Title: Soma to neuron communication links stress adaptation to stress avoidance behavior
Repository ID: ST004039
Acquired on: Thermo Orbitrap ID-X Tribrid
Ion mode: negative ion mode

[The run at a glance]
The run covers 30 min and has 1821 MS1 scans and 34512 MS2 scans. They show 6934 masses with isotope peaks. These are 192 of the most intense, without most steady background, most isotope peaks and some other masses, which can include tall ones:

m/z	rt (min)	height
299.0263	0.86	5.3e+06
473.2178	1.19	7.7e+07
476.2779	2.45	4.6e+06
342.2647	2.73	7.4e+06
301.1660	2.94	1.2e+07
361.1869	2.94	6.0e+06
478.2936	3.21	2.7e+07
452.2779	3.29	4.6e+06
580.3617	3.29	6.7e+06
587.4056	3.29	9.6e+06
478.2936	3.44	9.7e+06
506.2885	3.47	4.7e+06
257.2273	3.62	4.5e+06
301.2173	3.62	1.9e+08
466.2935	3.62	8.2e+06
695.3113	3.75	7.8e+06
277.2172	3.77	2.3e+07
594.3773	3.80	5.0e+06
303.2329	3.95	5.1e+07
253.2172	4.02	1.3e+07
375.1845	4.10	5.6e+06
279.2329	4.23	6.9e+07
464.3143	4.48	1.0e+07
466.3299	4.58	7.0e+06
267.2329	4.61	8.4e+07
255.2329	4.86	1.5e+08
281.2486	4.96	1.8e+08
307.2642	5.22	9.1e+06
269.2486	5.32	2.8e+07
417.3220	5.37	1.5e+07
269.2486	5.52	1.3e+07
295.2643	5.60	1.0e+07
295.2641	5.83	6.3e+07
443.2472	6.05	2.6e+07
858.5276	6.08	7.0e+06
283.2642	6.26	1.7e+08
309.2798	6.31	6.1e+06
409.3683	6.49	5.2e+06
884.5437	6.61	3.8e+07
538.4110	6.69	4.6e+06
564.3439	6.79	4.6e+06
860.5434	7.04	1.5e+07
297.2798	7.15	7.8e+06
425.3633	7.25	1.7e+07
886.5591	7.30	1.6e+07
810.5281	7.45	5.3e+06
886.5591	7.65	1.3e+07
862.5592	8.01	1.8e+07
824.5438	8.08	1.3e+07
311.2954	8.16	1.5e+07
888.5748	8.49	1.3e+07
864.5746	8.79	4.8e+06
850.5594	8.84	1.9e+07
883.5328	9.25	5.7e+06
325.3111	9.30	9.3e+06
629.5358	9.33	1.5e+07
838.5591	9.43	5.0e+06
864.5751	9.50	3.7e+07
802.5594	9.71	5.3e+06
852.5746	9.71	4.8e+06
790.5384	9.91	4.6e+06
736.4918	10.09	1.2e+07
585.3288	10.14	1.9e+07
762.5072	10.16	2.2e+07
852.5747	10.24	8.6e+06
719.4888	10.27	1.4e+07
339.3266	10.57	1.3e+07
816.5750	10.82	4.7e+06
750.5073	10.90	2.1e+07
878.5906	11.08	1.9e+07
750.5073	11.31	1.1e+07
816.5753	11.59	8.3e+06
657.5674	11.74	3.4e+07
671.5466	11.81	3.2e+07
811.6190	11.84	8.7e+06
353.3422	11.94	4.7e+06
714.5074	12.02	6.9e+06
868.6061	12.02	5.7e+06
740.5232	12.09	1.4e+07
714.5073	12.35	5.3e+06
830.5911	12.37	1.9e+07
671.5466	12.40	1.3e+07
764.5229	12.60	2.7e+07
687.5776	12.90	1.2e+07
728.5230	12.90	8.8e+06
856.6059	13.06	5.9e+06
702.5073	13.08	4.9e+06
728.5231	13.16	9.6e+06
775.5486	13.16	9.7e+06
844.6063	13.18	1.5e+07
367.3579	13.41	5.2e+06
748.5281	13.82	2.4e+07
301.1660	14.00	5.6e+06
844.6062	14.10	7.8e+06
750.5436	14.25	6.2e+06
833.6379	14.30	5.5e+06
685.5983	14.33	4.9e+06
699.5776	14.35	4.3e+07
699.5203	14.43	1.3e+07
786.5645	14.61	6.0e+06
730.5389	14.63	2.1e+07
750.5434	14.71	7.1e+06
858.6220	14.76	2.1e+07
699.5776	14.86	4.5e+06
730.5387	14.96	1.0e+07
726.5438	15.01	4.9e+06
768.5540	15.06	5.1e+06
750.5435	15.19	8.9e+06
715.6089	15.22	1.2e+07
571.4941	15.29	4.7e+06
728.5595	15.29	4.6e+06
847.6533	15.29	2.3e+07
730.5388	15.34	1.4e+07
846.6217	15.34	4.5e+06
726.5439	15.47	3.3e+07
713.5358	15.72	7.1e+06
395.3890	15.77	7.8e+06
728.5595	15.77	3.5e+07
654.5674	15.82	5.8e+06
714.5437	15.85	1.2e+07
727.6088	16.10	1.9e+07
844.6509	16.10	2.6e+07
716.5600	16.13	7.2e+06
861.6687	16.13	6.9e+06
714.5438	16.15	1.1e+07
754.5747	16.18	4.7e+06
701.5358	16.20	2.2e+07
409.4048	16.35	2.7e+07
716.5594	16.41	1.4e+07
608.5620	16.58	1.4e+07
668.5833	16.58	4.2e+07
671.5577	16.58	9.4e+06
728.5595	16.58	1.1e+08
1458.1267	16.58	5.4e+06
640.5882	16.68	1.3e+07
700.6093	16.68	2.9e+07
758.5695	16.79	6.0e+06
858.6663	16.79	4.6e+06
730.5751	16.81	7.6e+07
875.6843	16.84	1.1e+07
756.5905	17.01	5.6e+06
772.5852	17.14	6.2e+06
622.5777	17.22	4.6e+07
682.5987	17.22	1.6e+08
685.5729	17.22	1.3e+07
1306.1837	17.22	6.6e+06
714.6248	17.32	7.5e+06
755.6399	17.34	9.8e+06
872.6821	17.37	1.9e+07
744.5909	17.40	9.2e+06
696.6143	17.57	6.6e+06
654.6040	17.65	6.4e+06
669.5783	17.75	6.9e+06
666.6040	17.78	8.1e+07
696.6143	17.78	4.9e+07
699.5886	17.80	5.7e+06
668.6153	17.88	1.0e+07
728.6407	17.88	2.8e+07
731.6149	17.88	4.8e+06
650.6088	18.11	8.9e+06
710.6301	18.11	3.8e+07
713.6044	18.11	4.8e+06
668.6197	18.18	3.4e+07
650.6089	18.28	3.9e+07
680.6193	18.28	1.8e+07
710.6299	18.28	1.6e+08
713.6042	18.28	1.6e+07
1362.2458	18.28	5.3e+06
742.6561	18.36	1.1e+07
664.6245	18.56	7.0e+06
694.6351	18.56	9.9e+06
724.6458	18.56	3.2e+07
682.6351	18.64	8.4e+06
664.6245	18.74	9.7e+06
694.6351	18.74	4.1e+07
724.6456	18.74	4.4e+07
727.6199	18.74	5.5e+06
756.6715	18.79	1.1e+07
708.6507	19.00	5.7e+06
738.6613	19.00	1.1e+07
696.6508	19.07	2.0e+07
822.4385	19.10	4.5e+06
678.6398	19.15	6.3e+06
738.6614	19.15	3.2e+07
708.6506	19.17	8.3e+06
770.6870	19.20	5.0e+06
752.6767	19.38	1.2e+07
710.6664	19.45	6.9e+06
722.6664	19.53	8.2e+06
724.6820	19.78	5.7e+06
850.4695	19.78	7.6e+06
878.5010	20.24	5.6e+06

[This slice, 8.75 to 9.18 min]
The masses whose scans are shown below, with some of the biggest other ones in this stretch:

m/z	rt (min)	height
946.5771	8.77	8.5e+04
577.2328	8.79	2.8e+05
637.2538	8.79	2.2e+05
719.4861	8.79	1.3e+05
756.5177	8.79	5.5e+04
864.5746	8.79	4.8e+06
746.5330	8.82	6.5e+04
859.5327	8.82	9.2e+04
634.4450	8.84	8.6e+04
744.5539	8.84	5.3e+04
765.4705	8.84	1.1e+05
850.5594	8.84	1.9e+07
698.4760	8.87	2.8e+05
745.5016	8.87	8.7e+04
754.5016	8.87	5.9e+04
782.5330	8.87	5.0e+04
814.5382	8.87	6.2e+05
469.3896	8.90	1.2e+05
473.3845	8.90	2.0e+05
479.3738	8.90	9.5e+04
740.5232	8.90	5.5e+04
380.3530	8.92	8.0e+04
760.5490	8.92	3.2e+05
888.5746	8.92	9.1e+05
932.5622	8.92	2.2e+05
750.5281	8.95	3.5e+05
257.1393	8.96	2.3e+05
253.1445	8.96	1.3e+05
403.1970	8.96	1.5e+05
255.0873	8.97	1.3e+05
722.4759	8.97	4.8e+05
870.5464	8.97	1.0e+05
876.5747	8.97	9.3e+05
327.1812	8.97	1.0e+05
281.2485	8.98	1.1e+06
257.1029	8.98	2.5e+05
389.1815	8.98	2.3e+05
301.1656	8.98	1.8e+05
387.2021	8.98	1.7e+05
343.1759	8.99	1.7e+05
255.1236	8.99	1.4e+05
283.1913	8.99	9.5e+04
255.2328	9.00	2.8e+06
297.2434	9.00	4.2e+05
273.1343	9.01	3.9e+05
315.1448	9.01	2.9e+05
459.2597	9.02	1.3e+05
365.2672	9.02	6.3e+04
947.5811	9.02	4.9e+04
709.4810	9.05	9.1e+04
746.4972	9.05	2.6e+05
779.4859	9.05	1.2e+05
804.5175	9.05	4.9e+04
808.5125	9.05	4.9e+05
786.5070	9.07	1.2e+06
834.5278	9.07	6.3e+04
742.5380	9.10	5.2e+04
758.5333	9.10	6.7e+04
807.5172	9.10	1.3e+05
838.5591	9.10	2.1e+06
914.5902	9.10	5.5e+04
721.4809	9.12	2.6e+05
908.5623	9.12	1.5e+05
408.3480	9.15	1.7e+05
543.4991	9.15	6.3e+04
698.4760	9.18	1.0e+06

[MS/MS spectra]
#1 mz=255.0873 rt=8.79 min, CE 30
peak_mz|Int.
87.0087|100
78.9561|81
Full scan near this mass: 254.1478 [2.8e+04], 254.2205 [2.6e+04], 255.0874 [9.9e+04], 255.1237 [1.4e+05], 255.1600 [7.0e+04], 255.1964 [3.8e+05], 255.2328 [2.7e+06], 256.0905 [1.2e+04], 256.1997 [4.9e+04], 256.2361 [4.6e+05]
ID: Composition C12H15O6-; not identified further. This scan alone may not settle the call. The spectrum may be mixed.
Peaks:
- 87.0087: C3H3O3-

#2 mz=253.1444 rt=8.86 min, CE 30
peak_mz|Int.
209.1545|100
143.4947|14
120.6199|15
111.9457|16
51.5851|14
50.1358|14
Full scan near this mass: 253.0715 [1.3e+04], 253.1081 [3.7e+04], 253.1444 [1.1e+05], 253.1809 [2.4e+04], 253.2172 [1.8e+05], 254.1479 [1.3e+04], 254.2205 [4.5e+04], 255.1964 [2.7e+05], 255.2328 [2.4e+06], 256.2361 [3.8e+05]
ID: C14H21O4-; most likely C14H22O4 as [M-H]-. No structure assigned. This scan alone may not settle the call. The spectrum may be mixed.
Peaks:
- 209.1545: C13H21O2-
Possible structures for C14H22O4 [M-H]- (probability):
- C=C1C(=O)OC(CCCCCCCC)C1C(=O)O: 0.23
- 4-methyl-2-octyl-5-oxo-2H-furan-3-carboxylic acid, CCCCCCCCC1OC(=O)C(C)=C1C(=O)O: 0.03
- none of these: 0.74

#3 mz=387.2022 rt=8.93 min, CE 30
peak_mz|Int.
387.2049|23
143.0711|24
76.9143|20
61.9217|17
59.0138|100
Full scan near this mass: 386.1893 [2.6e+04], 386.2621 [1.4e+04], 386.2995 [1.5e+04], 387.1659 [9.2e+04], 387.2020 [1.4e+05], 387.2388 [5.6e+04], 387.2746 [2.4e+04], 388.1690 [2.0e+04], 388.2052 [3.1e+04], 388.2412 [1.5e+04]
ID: Ion formula probably C19H31O8-. The spectrum may be mixed.
Peaks:
- 59.0138: C2H3O2-
- 143.0711: C7H11O3-
- 387.2049: precursor

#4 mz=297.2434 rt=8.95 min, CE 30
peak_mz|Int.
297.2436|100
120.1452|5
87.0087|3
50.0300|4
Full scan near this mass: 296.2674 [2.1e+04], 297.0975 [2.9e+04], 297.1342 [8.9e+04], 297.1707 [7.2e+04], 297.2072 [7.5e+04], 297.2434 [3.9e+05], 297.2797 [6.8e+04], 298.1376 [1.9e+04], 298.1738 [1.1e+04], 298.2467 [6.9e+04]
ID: Composition C18H33O3-; not identified further. This scan alone may not settle the call.

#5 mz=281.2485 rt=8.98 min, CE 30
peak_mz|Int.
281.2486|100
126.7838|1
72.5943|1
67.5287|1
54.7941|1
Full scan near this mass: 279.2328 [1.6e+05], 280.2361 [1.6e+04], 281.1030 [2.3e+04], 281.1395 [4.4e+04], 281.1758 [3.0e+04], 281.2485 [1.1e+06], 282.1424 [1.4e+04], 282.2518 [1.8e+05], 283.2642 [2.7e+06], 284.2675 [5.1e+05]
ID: Ion formula probably C18H33O2-. This scan alone may not settle the call.

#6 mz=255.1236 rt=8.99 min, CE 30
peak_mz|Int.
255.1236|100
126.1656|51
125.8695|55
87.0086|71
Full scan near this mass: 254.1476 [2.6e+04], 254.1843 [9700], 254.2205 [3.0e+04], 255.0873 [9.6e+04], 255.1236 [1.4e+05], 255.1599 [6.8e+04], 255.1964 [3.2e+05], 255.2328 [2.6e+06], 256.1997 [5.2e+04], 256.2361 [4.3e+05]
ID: Composition C13H19O5-; not identified further. This scan alone may not settle the call. The spectrum may be mixed.

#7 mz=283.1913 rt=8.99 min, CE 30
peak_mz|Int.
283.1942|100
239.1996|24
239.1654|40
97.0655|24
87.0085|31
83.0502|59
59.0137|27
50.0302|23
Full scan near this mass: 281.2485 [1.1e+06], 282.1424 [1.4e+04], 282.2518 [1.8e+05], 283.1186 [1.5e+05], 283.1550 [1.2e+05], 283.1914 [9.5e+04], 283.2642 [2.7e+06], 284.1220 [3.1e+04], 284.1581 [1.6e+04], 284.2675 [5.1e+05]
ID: Ion formula probably C16H27O4-. The spectrum may be mixed.
Peaks:
- 59.0137: C2H3O2-
- 83.0502: C5H7O-
- 87.0085: C3H3O3-
- 97.0655: C6H9O-
- 239.1654: C14H23O3-
- 283.1942: precursor

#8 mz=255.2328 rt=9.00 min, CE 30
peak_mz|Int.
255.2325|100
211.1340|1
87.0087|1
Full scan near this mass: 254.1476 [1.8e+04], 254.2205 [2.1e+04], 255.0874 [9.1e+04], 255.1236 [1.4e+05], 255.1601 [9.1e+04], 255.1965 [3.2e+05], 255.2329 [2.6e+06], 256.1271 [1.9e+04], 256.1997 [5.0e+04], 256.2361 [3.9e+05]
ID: Ion formula probably C16H31O2-. This scan alone may not settle the call.

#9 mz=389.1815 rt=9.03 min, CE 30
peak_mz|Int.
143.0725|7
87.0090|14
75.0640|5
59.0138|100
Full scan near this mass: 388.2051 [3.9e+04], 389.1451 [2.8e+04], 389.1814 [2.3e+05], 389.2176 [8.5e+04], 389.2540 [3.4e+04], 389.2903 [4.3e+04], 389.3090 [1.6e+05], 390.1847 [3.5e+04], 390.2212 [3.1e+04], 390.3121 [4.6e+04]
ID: Composition C18H29O9-; not identified further.
Peaks:
- 59.0138: C2H3O2-
- 87.0090: C3H3O3-

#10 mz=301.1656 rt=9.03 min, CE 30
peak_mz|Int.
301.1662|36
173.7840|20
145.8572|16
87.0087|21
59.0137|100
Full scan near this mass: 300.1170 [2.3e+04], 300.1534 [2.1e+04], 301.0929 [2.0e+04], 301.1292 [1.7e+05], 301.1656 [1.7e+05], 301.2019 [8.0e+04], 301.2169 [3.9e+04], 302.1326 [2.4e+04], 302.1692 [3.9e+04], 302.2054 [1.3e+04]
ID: Composition C15H25O6-; not identified further.
Peaks:
- 59.0137: C2H3O2-
- 87.0087: C3H3O3-
- 301.1662: precursor

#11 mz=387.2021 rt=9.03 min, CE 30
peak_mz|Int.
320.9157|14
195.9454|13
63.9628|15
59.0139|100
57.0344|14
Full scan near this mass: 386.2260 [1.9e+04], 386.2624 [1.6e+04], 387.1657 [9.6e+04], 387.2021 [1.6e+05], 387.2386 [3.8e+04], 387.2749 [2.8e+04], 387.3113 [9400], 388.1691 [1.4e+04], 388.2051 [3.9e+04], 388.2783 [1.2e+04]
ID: Composition C19H31O8-; not identified further.
Peaks:
- 57.0344: C3H5O-
- 59.0139: C2H3O2-

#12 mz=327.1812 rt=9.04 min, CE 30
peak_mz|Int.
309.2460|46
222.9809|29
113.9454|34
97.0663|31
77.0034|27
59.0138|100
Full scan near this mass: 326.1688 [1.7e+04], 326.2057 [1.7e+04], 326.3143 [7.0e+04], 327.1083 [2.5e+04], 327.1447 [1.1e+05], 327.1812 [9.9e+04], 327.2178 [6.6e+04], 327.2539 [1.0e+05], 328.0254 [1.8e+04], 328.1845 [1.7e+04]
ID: Ion formula probably C17H27O6-. The spectrum may be mixed.
Peaks:
- 59.0138: C2H3O2-
- 97.0663: C6H9O-

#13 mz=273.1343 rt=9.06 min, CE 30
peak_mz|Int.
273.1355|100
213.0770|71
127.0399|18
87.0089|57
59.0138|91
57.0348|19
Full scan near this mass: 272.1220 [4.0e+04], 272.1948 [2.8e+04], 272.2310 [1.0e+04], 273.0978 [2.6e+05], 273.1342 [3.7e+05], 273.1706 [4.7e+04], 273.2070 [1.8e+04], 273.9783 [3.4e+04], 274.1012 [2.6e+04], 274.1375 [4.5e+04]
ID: Composition C13H21O6-; not identified further.
Peaks:
- 57.0348: C3H5O-
- 59.0138: C2H3O2-
- 87.0089: C3H3O3-
- 127.0399: C6H7O3-
- 213.0770: C10H13O5-
- 273.1355: precursor

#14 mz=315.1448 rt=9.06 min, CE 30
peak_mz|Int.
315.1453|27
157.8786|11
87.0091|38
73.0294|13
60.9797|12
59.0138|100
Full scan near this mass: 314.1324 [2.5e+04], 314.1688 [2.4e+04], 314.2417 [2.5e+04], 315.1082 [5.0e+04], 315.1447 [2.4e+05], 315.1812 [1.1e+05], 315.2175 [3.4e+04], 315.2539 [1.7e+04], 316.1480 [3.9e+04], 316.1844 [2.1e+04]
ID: Composition C15H23O7-; not identified further.
Peaks:
- 59.0138: C2H3O2-
- 73.0294: C3H5O2-
- 87.0091: C3H3O3-
- 315.1453: precursor

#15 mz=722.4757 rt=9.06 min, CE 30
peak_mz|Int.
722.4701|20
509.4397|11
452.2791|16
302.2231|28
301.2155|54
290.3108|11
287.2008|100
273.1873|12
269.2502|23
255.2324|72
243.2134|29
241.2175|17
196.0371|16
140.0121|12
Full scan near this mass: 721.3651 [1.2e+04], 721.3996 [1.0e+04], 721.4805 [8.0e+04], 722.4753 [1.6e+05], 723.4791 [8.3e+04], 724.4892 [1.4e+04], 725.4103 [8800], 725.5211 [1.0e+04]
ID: phosphatidylethanolamine; PE 16:0_19:5; C40H70NO8P; [M-H]-. Double-bond positions are not determined.
Peaks:
- 140.0121: C2H7NO4P-
- 196.0371: C5H11NO5P-
- 241.2175: C15H29O2-
- 255.2324: C16H31O2-
- 287.2008: C19H27O2-
- 452.2791: C21H43NO7P-
- 722.4701: precursor

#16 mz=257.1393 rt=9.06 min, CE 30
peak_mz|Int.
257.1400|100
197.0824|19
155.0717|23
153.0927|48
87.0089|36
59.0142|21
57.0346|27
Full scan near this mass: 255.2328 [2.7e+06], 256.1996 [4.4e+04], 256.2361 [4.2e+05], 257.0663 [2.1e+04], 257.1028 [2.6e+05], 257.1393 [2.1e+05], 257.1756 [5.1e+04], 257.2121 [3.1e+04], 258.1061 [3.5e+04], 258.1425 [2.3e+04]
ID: Composition C13H21O5-; not identified further.
Peaks:
- 57.0346: C3H5O-
- 59.0142: C2H3O2-
- 87.0089: C3H3O3-
- 153.0927: C9H13O2-
- 155.0717: C8H11O3-
- 197.0824: C10H13O4-
- 257.1400: precursor

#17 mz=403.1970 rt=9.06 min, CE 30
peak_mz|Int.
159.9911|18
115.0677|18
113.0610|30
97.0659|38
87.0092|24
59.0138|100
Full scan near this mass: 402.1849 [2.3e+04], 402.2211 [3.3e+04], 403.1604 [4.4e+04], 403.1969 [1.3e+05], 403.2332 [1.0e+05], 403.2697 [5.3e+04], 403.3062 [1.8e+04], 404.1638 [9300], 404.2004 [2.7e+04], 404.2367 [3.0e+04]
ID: Composition C19H31O9-; not identified further.
Peaks:
- 59.0138: C2H3O2-
- 87.0092: C3H3O3-
- 97.0659: C6H9O-
- 113.0610: C6H9O2-

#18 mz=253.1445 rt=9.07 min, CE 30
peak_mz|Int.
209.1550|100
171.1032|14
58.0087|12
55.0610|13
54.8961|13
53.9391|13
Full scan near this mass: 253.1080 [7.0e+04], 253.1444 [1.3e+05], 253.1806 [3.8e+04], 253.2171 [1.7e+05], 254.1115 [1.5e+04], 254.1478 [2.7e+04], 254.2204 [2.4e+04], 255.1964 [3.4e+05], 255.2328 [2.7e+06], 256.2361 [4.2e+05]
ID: C14H21O4-; most likely C14H22O4 as [M-H]-. No structure assigned.
Peaks:
- 171.1032: C9H15O3-
- 209.1550: C13H21O2-
Possible structures for C14H22O4 [M-H]- (probability):
- C=C1C(=O)OC(CCCCCCCC)C1C(=O)O: 0.29
- 4-methyl-2-octyl-5-oxo-2H-furan-3-carboxylic acid, CCCCCCCCC1OC(=O)C(C)=C1C(=O)O: 0.04
- none of these: 0.67

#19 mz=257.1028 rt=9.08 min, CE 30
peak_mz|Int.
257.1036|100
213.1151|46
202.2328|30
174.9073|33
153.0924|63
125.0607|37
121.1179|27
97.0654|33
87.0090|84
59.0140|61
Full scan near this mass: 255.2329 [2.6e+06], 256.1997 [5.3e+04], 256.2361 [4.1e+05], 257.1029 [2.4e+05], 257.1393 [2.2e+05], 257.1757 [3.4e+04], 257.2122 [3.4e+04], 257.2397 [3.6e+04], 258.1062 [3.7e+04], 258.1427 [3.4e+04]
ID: Composition C12H17O6-; not identified further.
Peaks:
- 59.0140: C2H3O2-
- 87.0090: C3H3O3-
- 97.0654: C6H9O-
- 125.0607: C7H9O2-
- 153.0924: C9H13O2-
- 257.1036: precursor

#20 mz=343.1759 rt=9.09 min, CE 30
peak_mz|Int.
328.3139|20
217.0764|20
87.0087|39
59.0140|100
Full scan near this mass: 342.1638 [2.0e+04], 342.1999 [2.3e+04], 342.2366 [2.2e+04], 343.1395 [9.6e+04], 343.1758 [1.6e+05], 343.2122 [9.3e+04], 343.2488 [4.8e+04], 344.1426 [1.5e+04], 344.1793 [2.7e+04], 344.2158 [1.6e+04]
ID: Composition C17H27O7-; not identified further.
Peaks:
- 59.0140: C2H3O2-
- 87.0087: C3H3O3-

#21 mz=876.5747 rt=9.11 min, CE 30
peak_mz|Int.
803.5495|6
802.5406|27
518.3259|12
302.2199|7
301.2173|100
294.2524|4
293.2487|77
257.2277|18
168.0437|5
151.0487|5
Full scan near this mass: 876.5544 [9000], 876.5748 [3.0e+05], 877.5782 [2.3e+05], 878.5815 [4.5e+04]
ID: Lipid: PC 19:2_20:5 (C47H80NO8P, [M+CH3COO]-).
Peaks:
- 168.0437: C4H11NO4P-
- 257.2277: C19H29-
- 293.2487: C19H33O2-
- 301.2173: C20H29O2-
- 518.3259: C26H49NO7P-
- 802.5406: C46H77NO8P-

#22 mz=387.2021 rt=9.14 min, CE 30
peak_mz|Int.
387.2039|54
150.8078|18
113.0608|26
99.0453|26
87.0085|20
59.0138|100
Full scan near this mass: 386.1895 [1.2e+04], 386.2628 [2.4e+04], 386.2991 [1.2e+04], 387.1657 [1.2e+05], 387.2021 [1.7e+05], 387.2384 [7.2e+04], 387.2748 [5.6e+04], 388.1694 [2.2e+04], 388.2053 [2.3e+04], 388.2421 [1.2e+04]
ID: Ion formula probably C19H31O8-. The spectrum may be mixed.
Peaks:
- 59.0138: C2H3O2-
- 87.0085: C3H3O3-
- 99.0453: C5H7O2-
- 113.0608: C6H9O2-
- 387.2039: precursor

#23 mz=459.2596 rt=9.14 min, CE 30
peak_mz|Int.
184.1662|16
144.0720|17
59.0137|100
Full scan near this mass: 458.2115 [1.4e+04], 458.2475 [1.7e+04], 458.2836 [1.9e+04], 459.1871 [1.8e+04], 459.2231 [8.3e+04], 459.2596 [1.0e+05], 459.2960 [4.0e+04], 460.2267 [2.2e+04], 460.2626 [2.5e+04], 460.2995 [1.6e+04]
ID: Ion formula probably C23H39O9-. The spectrum may be mixed.
Peaks:
- 59.0137: C2H3O2-

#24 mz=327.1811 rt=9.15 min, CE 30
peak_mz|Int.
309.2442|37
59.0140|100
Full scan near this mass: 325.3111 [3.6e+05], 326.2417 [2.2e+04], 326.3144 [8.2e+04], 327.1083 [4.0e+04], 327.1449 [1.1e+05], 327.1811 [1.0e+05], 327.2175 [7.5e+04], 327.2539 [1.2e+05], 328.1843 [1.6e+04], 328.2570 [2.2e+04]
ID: Ion formula probably C17H27O6-. The spectrum may be mixed.
Peaks:
- 59.0140: C2H3O2-

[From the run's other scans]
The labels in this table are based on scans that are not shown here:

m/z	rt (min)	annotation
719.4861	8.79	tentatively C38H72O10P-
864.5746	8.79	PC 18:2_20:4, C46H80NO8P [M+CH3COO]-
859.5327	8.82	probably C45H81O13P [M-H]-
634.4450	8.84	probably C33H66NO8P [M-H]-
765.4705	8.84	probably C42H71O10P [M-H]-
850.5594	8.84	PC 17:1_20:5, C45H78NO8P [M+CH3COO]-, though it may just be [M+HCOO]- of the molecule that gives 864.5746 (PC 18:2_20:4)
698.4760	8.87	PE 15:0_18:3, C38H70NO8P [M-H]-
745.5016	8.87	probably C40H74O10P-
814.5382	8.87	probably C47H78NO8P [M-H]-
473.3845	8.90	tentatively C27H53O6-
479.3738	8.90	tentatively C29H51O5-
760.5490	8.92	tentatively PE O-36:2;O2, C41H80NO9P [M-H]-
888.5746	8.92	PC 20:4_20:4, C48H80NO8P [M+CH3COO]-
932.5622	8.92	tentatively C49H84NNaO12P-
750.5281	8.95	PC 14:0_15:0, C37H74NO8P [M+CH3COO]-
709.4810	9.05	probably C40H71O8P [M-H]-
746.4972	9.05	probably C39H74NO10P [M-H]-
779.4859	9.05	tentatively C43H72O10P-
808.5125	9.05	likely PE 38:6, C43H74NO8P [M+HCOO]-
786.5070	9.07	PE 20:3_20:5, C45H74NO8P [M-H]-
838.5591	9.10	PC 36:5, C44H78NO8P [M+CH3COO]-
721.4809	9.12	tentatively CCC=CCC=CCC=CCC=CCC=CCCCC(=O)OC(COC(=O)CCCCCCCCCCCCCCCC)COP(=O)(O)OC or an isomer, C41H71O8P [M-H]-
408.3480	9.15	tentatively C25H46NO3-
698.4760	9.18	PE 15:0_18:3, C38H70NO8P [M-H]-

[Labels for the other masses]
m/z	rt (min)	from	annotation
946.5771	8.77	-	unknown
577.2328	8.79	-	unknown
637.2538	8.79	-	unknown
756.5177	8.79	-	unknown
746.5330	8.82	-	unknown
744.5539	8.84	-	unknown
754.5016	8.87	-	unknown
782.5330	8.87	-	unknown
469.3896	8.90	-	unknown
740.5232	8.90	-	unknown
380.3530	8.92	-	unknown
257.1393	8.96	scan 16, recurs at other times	C13H21O5- (perhaps background, or a peak's tail)
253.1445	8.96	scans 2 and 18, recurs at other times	probably C14H22O4 [M-H]- (the spectrum may be mixed) (perhaps background, or a peak's tail)
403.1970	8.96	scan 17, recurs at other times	C19H31O9- (perhaps background, or a peak's tail)
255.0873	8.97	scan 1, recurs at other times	probably C12H15O6- (the spectrum may be mixed) (perhaps background, or a peak's tail)
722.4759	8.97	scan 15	PE 16:0_19:5, C40H70NO8P [M-H]-
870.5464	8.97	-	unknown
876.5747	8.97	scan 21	PC 19:2_20:5, C47H80NO8P [M+CH3COO]-
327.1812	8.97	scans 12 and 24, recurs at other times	tentatively C17H27O6- (the spectrum may be mixed) (perhaps background, or a peak's tail)
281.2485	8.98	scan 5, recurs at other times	tentatively C18H33O2- (perhaps background, or a peak's tail)
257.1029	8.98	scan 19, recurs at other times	C12H17O6- (perhaps background, or a peak's tail)
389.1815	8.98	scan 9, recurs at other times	C18H29O9- (perhaps background, or a peak's tail)
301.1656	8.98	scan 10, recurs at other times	C15H25O6- (perhaps background, or a peak's tail)
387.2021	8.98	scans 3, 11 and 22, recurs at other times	tentatively C19H31O8- (the spectrum may be mixed) (perhaps background, or a peak's tail)
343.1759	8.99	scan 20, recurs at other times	C17H27O7- (perhaps background, or a peak's tail)
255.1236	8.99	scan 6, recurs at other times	probably C13H19O5- (the spectrum may be mixed) (perhaps background, or a peak's tail)
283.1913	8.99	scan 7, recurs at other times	tentatively C16H27O4- (the spectrum may be mixed) (perhaps background, or a peak's tail)
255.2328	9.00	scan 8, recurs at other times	tentatively C16H31O2- (perhaps background, or a peak's tail)
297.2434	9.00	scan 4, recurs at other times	probably C18H33O3- (perhaps background, or a peak's tail)
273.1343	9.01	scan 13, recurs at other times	C13H21O6- (perhaps background, or a peak's tail)
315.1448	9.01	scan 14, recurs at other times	C15H23O7- (perhaps background, or a peak's tail)
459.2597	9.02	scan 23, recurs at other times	tentatively C23H39O9- (the spectrum may be mixed) (perhaps background, or a peak's tail)
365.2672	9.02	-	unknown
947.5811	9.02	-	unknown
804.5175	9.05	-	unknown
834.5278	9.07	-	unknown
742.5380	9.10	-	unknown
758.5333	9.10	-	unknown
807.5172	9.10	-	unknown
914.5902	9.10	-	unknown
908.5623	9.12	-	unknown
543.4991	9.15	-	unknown